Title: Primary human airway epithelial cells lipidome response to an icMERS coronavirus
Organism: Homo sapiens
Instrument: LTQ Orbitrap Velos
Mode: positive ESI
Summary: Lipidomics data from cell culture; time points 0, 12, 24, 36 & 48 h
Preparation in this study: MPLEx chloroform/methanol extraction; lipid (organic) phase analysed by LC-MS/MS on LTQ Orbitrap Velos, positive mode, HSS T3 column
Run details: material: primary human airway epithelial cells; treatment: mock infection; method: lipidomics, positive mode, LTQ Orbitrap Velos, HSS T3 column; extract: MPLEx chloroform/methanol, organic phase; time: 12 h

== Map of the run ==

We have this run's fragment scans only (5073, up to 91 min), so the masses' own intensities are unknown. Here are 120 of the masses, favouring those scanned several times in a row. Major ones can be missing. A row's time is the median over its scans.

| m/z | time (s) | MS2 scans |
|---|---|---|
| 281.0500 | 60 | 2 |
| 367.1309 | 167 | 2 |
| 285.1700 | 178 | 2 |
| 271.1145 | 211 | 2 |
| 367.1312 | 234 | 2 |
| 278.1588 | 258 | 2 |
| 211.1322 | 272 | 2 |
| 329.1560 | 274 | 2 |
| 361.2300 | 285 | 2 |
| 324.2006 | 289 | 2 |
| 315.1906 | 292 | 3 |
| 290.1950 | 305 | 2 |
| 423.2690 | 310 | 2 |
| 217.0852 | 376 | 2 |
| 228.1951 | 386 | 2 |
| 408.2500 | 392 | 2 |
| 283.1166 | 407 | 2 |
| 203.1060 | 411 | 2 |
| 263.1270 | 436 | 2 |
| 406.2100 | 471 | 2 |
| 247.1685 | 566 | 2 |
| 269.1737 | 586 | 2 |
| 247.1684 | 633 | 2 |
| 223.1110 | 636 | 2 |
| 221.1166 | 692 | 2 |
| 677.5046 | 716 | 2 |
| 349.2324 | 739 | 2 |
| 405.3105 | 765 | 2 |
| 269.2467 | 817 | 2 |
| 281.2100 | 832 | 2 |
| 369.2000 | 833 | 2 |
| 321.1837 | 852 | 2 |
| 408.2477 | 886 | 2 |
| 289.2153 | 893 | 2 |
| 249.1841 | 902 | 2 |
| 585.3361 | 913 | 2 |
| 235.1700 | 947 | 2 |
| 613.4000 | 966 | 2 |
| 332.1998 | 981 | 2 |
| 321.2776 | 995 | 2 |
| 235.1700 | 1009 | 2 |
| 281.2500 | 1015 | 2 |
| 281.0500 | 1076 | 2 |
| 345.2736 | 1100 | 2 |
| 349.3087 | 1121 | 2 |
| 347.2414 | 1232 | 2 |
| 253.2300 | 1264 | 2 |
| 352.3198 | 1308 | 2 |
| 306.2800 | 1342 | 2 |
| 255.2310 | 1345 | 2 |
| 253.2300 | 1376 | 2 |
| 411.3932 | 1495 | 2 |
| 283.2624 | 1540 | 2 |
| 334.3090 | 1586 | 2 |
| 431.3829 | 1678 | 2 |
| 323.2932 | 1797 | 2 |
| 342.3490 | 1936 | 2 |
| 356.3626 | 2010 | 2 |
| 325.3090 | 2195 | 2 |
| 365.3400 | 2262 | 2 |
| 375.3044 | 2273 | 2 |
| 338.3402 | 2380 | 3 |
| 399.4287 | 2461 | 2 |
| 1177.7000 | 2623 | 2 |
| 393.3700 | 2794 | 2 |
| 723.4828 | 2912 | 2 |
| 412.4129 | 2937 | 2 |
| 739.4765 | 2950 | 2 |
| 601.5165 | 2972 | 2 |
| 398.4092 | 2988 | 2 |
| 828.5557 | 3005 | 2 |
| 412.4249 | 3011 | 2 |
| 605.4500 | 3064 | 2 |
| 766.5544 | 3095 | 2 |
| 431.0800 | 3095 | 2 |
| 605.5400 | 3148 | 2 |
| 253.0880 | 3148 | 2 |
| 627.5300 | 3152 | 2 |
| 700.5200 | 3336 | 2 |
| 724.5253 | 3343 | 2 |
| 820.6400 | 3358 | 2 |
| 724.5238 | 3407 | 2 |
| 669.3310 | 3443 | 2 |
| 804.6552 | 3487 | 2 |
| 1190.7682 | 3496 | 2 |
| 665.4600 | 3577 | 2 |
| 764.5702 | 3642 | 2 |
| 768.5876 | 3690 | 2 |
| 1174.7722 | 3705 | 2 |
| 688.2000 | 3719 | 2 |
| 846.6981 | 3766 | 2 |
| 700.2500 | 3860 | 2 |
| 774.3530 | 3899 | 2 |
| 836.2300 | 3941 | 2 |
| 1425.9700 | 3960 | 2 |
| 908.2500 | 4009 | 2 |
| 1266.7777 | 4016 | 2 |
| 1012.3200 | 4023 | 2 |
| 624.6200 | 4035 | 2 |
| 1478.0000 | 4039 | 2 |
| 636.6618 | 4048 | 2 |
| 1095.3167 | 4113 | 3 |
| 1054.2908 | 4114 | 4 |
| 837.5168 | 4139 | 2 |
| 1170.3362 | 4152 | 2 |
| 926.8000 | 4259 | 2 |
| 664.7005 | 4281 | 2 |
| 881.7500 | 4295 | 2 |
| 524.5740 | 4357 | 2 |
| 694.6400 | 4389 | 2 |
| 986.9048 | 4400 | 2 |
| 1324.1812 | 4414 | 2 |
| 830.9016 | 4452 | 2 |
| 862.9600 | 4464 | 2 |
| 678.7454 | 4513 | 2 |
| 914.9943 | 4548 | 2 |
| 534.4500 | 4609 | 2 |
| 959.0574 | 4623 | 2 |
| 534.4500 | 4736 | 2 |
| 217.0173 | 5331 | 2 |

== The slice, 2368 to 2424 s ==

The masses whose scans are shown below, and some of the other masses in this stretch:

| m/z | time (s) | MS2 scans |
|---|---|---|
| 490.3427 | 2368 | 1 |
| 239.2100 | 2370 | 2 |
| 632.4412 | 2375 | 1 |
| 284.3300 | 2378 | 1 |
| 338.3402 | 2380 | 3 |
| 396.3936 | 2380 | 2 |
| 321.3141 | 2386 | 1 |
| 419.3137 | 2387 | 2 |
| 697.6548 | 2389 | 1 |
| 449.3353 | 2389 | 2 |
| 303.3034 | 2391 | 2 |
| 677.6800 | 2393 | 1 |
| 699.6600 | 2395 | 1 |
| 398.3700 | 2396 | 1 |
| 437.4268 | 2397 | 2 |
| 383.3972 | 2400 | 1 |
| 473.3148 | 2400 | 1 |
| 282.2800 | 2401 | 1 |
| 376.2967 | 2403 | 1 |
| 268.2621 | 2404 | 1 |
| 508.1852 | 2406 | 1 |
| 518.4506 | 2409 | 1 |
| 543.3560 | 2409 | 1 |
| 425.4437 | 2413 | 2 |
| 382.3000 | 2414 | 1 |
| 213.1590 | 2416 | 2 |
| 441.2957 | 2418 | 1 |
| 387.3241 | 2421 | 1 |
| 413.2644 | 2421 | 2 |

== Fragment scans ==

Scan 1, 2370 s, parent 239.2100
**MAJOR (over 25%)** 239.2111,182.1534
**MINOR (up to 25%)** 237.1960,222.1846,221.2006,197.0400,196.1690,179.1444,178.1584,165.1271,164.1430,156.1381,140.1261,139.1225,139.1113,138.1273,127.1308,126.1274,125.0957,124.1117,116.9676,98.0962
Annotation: C14H27N2O+; most likely C14H26N2O as [M+H]+. No structure assigned. Estimated probability 0.72.
Peak formulas, by exact mass:
  98.0962 = C6H12N+ (C8H15NO lost)
  124.1117 = C8H14N+ (C6H13NO lost)
  125.0957 = C8H13O+ (C6H14N2 lost)
  126.1274 = C8H16N+ (C6H11NO lost)
  138.1273 = C9H16N+ (C5H11NO lost)
  139.1113 = C9H15O+ (C5H12N2 lost)
  164.1430 = C11H18N+ (C3H9NO lost)
  178.1584 = C12H20N+ (C2H7NO lost)
  182.1534 = C11H20NO+ (C3H7N lost)
  196.1690 = C12H22NO+ (C2H5N lost)
  221.2006 = C14H25N2+ (H2O lost)
  222.1846 = C14H24NO+ (NH3 lost)
  239.2111 = C14H27N2O+ (precursor)

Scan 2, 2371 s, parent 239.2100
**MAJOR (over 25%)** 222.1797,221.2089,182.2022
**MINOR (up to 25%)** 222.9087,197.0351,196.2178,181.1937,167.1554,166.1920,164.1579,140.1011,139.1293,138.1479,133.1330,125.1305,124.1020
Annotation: The ion is C14H27N2O+. A better scan would help confirm this. Much of the strong signal is not assigned to this ion.

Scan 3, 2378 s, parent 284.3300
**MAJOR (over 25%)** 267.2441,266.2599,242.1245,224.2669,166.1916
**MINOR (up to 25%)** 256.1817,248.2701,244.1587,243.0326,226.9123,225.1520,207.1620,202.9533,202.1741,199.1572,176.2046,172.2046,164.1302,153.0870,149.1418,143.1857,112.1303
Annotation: Ion formula probably C19H42N+. Much of the strong signal is not assigned to this ion.

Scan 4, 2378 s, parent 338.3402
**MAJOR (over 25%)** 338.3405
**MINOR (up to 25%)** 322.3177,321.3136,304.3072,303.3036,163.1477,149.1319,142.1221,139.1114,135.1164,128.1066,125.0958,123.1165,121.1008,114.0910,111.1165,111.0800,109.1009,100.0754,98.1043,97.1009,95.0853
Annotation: The ion is C22H44NO+. Estimated probability 0.92.
Peak formulas, by exact mass:
  95.0853 = C7H11+
  97.1009 = C7H13+
  100.0754 = C5H10NO+
  109.1009 = C8H13+
  111.0800 = C7H11O+
  111.1165 = C8H15+
  114.0910 = C6H12NO+
  121.1008 = C9H13+
  123.1165 = C9H15+
  125.0958 = C8H13O+
  128.1066 = C7H14NO+
  135.1164 = C10H15+
  139.1114 = C9H15O+ (C13H29N lost)
  142.1221 = C8H16NO+ (C14H28 lost)
  149.1319 = C11H17+
  163.1477 = C12H19+
  303.3036 = C22H39+ (H2O + NH3 lost)
  321.3136 = C22H41O+ (NH3 lost)
  338.3405 = C22H44NO+ (precursor)

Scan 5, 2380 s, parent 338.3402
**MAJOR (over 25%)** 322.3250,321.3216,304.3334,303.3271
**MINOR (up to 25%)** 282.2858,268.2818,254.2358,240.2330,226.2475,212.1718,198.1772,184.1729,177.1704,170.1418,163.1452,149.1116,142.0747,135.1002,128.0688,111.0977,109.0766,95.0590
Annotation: The ion is C22H44NO+. A better scan would help confirm this. Much of the strong signal is not assigned to this ion.

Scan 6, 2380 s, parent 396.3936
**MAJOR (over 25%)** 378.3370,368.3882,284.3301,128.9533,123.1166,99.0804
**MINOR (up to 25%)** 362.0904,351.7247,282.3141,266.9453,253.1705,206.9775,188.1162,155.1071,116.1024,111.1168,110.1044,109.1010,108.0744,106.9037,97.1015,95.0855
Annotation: By mass alone: 155.1071 C9H15O2+, 123.1166 C9H15+, 111.1168 C8H15+, 109.1010 C8H13+, 99.0804 C6H11O+, 97.1015 C7H13+, 95.0855 C7H11+. No formula scored well. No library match.

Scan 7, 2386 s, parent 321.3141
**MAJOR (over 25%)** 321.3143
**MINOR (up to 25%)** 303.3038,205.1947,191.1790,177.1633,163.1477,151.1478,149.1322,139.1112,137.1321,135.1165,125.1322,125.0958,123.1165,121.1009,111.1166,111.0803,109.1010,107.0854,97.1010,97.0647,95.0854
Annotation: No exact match. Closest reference: Lactobacillic acid, CCCCCCC1CC1CCCCCCCCCC(=O)O ([M+H-H2O]+ 279.2682), shifted by +42.0470 (+C3H6). Ion formula C22H41O+.
Peak formulas, by exact mass:
  95.0854 = C7H11+
  97.0647 = C6H9O+
  97.1010 = C7H13+
  107.0854 = C8H11+
  109.1010 = C8H13+
  111.0803 = C7H11O+
  111.1166 = C8H15+
  121.1009 = C9H13+
  123.1165 = C9H15+ (C13H26O lost)
  125.0958 = C8H13O+ (C14H28 lost)
  125.1322 = C9H17+ (C13H24O lost)
  135.1165 = C10H15+ (C12H26O lost)
  137.1321 = C10H17+ (C12H24O lost)
  139.1112 = C9H15O+ (C13H26 lost)
  149.1322 = C11H17+ (C11H24O lost)
  151.1478 = C11H19+ (C11H22O lost)
  163.1477 = C12H19+ (C10H22O lost)
  177.1633 = C13H21+ (C9H20O lost)
  191.1790 = C14H23+ (C8H18O lost)
  205.1947 = C15H25+ (C7H16O lost)
  303.3038 = C22H39+ (H2O lost)
  321.3143 = C22H41O+ (precursor)

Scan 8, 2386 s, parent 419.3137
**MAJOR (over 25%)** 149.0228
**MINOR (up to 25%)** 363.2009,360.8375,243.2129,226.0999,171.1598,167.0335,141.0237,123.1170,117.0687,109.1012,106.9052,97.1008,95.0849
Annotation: The ion is C26H43O4+. Estimated probability 0.97. Class: Benzene and substituted derivatives.
Peak formulas, by exact mass:
  109.1012 = C8H13+
  149.0228 = C8H5O3+
  167.0335 = C8H7O4+
Possible structures for C26H42O4 [M+H]+ (probability):
  Diisononyl phthalate, CC(C)CCCCCCOC(=O)c1ccccc1C(=O)OCCCCCCC(C)C, p=0.18
  CCCCC(C)COC(=O)c1ccccc1C(=O)OCCC(C)CC(C)CCCC, p=0.06
  Dinonyl phthalate, CCCCCCCCCOC(=O)c1ccccc1C(=O)OCCCCCCCCC, p=0.06
  Octyl decyl phthalate, CCCCCCCCCCOC(=O)c1ccccc1C(=O)OCCCCCCCC, p=0.06
  bis(2-ethylheptyl) benzene-1,2-dicarboxylate, CCCCCC(CC)COC(=O)c1ccccc1C(=O)OCC(CC)CCCCC, p=0.03
  not listed, p=0.61

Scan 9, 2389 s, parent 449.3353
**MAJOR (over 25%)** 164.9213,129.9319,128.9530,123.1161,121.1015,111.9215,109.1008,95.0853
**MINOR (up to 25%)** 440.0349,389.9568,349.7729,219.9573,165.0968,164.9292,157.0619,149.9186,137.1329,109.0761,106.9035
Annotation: Ion formula probably C26H45N2O4+. A better scan would help confirm this.

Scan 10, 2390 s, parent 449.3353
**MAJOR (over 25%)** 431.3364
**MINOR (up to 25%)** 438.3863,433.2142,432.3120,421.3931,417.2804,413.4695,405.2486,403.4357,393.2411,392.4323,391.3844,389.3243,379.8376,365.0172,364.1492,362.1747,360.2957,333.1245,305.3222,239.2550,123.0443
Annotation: Ion formula probably C26H45N2O4+. A better scan would help confirm this. Much of the strong signal is not assigned to this ion.

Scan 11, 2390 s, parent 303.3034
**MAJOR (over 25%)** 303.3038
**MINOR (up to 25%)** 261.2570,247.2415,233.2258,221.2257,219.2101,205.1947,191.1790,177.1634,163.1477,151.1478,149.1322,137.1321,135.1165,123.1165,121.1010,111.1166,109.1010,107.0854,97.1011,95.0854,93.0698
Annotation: The ion is C22H39+. Possibly formed in the source. Estimated probability 1.00.
Peak formulas, by exact mass:
  93.0698 = C7H9+
  95.0854 = C7H11+
  97.1011 = C7H13+
  107.0854 = C8H11+ (C14H28 lost)
  109.1010 = C8H13+ (C14H26 lost)
  111.1166 = C8H15+ (C14H24 lost)
  121.1010 = C9H13+ (C13H26 lost)
  123.1165 = C9H15+ (C13H24 lost)
  135.1165 = C10H15+ (C12H24 lost)
  137.1321 = C10H17+ (C12H22 lost)
  149.1322 = C11H17+ (C11H22 lost)
  151.1478 = C11H19+ (C11H20 lost)
  163.1477 = C12H19+ (C10H20 lost)
  177.1634 = C13H21+ (C9H18 lost)
  191.1790 = C14H23+ (C8H16 lost)
  205.1947 = C15H25+ (C7H14 lost)
  219.2101 = C16H27+ (C6H12 lost)
  221.2257 = C16H29+ (C6H10 lost)
  233.2258 = C17H29+ (C5H10 lost)
  247.2415 = C18H31+ (C4H8 lost)
  261.2570 = C19H33+ (C3H6 lost)
  303.3038 = C22H39+ (precursor)

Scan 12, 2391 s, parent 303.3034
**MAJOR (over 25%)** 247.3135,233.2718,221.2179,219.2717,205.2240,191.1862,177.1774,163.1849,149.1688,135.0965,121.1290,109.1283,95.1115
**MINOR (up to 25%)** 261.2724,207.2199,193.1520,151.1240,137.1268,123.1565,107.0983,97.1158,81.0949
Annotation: The ion is C22H39+. A better scan would help confirm this. Much of the strong signal is not assigned to this ion.

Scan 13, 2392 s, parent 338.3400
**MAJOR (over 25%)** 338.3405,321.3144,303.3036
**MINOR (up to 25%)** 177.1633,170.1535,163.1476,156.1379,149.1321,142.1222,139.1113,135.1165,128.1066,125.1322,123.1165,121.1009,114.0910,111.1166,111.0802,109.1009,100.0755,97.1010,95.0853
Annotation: C22H44NO+; most likely C22H43NO as [M+H]+. No structure assigned. Estimated probability 0.97. Class: Fatty Acyls.
Peak formulas, by exact mass:
  95.0853 = C7H11+
  97.1010 = C7H13+
  100.0755 = C5H10NO+
  109.1009 = C8H13+
  111.0802 = C7H11O+
  111.1166 = C8H15+
  114.0910 = C6H12NO+
  121.1009 = C9H13+
  123.1165 = C9H15+
  125.1322 = C9H17+
  128.1066 = C7H14NO+
  135.1165 = C10H15+
  139.1113 = C9H15O+ (C13H29N lost)
  142.1222 = C8H16NO+ (C14H28 lost)
  149.1321 = C11H17+
  156.1379 = C9H18NO+ (C13H26 lost)
  163.1476 = C12H19+
  170.1535 = C10H20NO+ (C12H24 lost)
  177.1633 = C13H21+
  303.3036 = C22H39+ (H2O + NH3 lost)
  321.3144 = C22H41O+ (NH3 lost)
  338.3405 = C22H44NO+ (precursor)

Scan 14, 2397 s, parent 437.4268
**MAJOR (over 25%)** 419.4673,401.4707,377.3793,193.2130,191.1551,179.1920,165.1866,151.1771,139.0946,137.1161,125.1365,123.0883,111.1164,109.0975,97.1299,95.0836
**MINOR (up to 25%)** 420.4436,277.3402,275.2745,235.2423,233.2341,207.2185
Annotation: By mass alone: 111.1164 C8H15+. No formula scored well. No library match.

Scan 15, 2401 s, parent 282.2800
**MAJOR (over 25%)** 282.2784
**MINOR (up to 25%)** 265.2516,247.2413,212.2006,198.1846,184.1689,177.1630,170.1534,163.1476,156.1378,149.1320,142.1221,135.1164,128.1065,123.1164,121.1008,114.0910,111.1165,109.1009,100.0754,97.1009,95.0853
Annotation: By mass alone: 123.1164 C9H15+, 114.0910 C6H12NO+, 111.1165 C8H15+, 109.1009 C8H13+, 100.0754 C5H10NO+, 97.1009 C7H13+, 95.0853 C7H11+. No formula scored well. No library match.

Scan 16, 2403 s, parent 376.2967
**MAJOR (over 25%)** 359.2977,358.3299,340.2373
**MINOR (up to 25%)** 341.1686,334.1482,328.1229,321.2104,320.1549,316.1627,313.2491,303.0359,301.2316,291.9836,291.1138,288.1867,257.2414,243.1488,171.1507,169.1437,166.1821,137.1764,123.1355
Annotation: By mass alone: 169.1437 C8H17N4+. No formula scored well. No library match.

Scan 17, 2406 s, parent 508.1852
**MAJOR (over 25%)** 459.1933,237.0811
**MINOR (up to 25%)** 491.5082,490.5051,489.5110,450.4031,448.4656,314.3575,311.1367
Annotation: Ranked ion formulas (unconfirmed): C28H31NO6P+, score 0.13. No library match.

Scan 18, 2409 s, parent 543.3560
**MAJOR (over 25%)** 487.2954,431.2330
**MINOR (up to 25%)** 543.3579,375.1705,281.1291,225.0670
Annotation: C33H52O4P+; most likely C33H51O4P as [M+H]+. No structure assigned. Estimated probability 0.91.
Peak formulas, by exact mass:
  375.1705 = C21H28O4P+ (C12H24 lost)
  431.2330 = C25H36O4P+ (C8H16 lost)
  487.2954 = C29H44O4P+ (C4H8 lost)
  543.3579 = C33H52O4P+ (precursor)
Possible structures for C33H51O4P [M+H]+ (probability):
  CCC(C)OP1(=O)Oc2c(cc(C(C)(C)C)cc2C(C)(C)C)Cc2cc(C(C)(C)C)cc(C(C)(C)C)c2O1, p=0.12
  not listed, p=0.88

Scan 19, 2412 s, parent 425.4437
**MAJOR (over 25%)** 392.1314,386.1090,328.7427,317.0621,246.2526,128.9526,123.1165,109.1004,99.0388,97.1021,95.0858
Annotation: Ion formula probably C27H57N2O+.

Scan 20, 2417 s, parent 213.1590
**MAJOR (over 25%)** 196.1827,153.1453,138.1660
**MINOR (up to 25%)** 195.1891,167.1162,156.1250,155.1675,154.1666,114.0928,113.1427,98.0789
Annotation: The ion is C11H21N2O2+. A better scan would help confirm this. Much of the strong signal is not assigned to this ion.

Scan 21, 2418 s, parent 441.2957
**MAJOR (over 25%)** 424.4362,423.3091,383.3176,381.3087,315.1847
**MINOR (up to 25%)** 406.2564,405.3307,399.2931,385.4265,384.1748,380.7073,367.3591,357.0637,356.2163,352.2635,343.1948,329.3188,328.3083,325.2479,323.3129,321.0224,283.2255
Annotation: Ion formula probably C26H42NaO4+. A better scan would help confirm this.

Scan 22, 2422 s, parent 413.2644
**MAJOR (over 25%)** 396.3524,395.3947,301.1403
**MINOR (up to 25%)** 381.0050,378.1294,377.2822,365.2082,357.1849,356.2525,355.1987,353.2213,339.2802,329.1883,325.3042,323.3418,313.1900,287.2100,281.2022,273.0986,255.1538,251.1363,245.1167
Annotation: Ion formula probably C24H38NaO4+.

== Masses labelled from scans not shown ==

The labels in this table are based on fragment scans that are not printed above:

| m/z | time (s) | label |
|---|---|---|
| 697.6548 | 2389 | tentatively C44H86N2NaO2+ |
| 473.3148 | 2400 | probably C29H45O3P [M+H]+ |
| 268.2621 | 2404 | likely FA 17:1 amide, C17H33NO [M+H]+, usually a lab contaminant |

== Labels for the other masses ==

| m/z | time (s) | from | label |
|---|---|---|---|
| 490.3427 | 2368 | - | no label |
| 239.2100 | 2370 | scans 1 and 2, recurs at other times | probably C14H26N2O [M+H]+ (perhaps background, or a peak's tail) |
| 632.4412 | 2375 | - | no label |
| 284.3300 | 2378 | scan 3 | tentatively C19H42N+ (the spectrum may be mixed) |
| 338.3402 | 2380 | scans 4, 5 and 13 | probably C22H43NO [M+H]+ |
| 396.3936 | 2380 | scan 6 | no label |
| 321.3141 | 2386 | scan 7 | C22H41O+ |
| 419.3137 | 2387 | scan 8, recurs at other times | C26H43O4+ (perhaps background, or a peak's tail) |
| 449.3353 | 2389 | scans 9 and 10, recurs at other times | tentatively C26H45N2O4+ (perhaps background, or a peak's tail) |
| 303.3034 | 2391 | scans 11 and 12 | C22H39+ |
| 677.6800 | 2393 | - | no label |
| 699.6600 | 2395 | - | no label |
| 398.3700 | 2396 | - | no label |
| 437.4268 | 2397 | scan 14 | no label |
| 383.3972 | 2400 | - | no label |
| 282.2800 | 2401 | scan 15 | no label |
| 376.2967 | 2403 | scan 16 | no label |
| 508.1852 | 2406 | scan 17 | no label |
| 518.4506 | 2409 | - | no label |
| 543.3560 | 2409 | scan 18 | probably C33H51O4P [M+H]+ |
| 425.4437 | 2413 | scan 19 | tentatively C27H57N2O+ |
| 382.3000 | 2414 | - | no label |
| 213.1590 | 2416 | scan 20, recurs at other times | probably C11H21N2O2+ (the spectrum may be mixed) (perhaps background, or a peak's tail) |
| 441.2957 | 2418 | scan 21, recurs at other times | tentatively C26H42NaO4+ (perhaps background, or a peak's tail) |
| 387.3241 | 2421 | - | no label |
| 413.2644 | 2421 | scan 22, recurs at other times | tentatively C24H38NaO4+ (perhaps background, or a peak's tail) |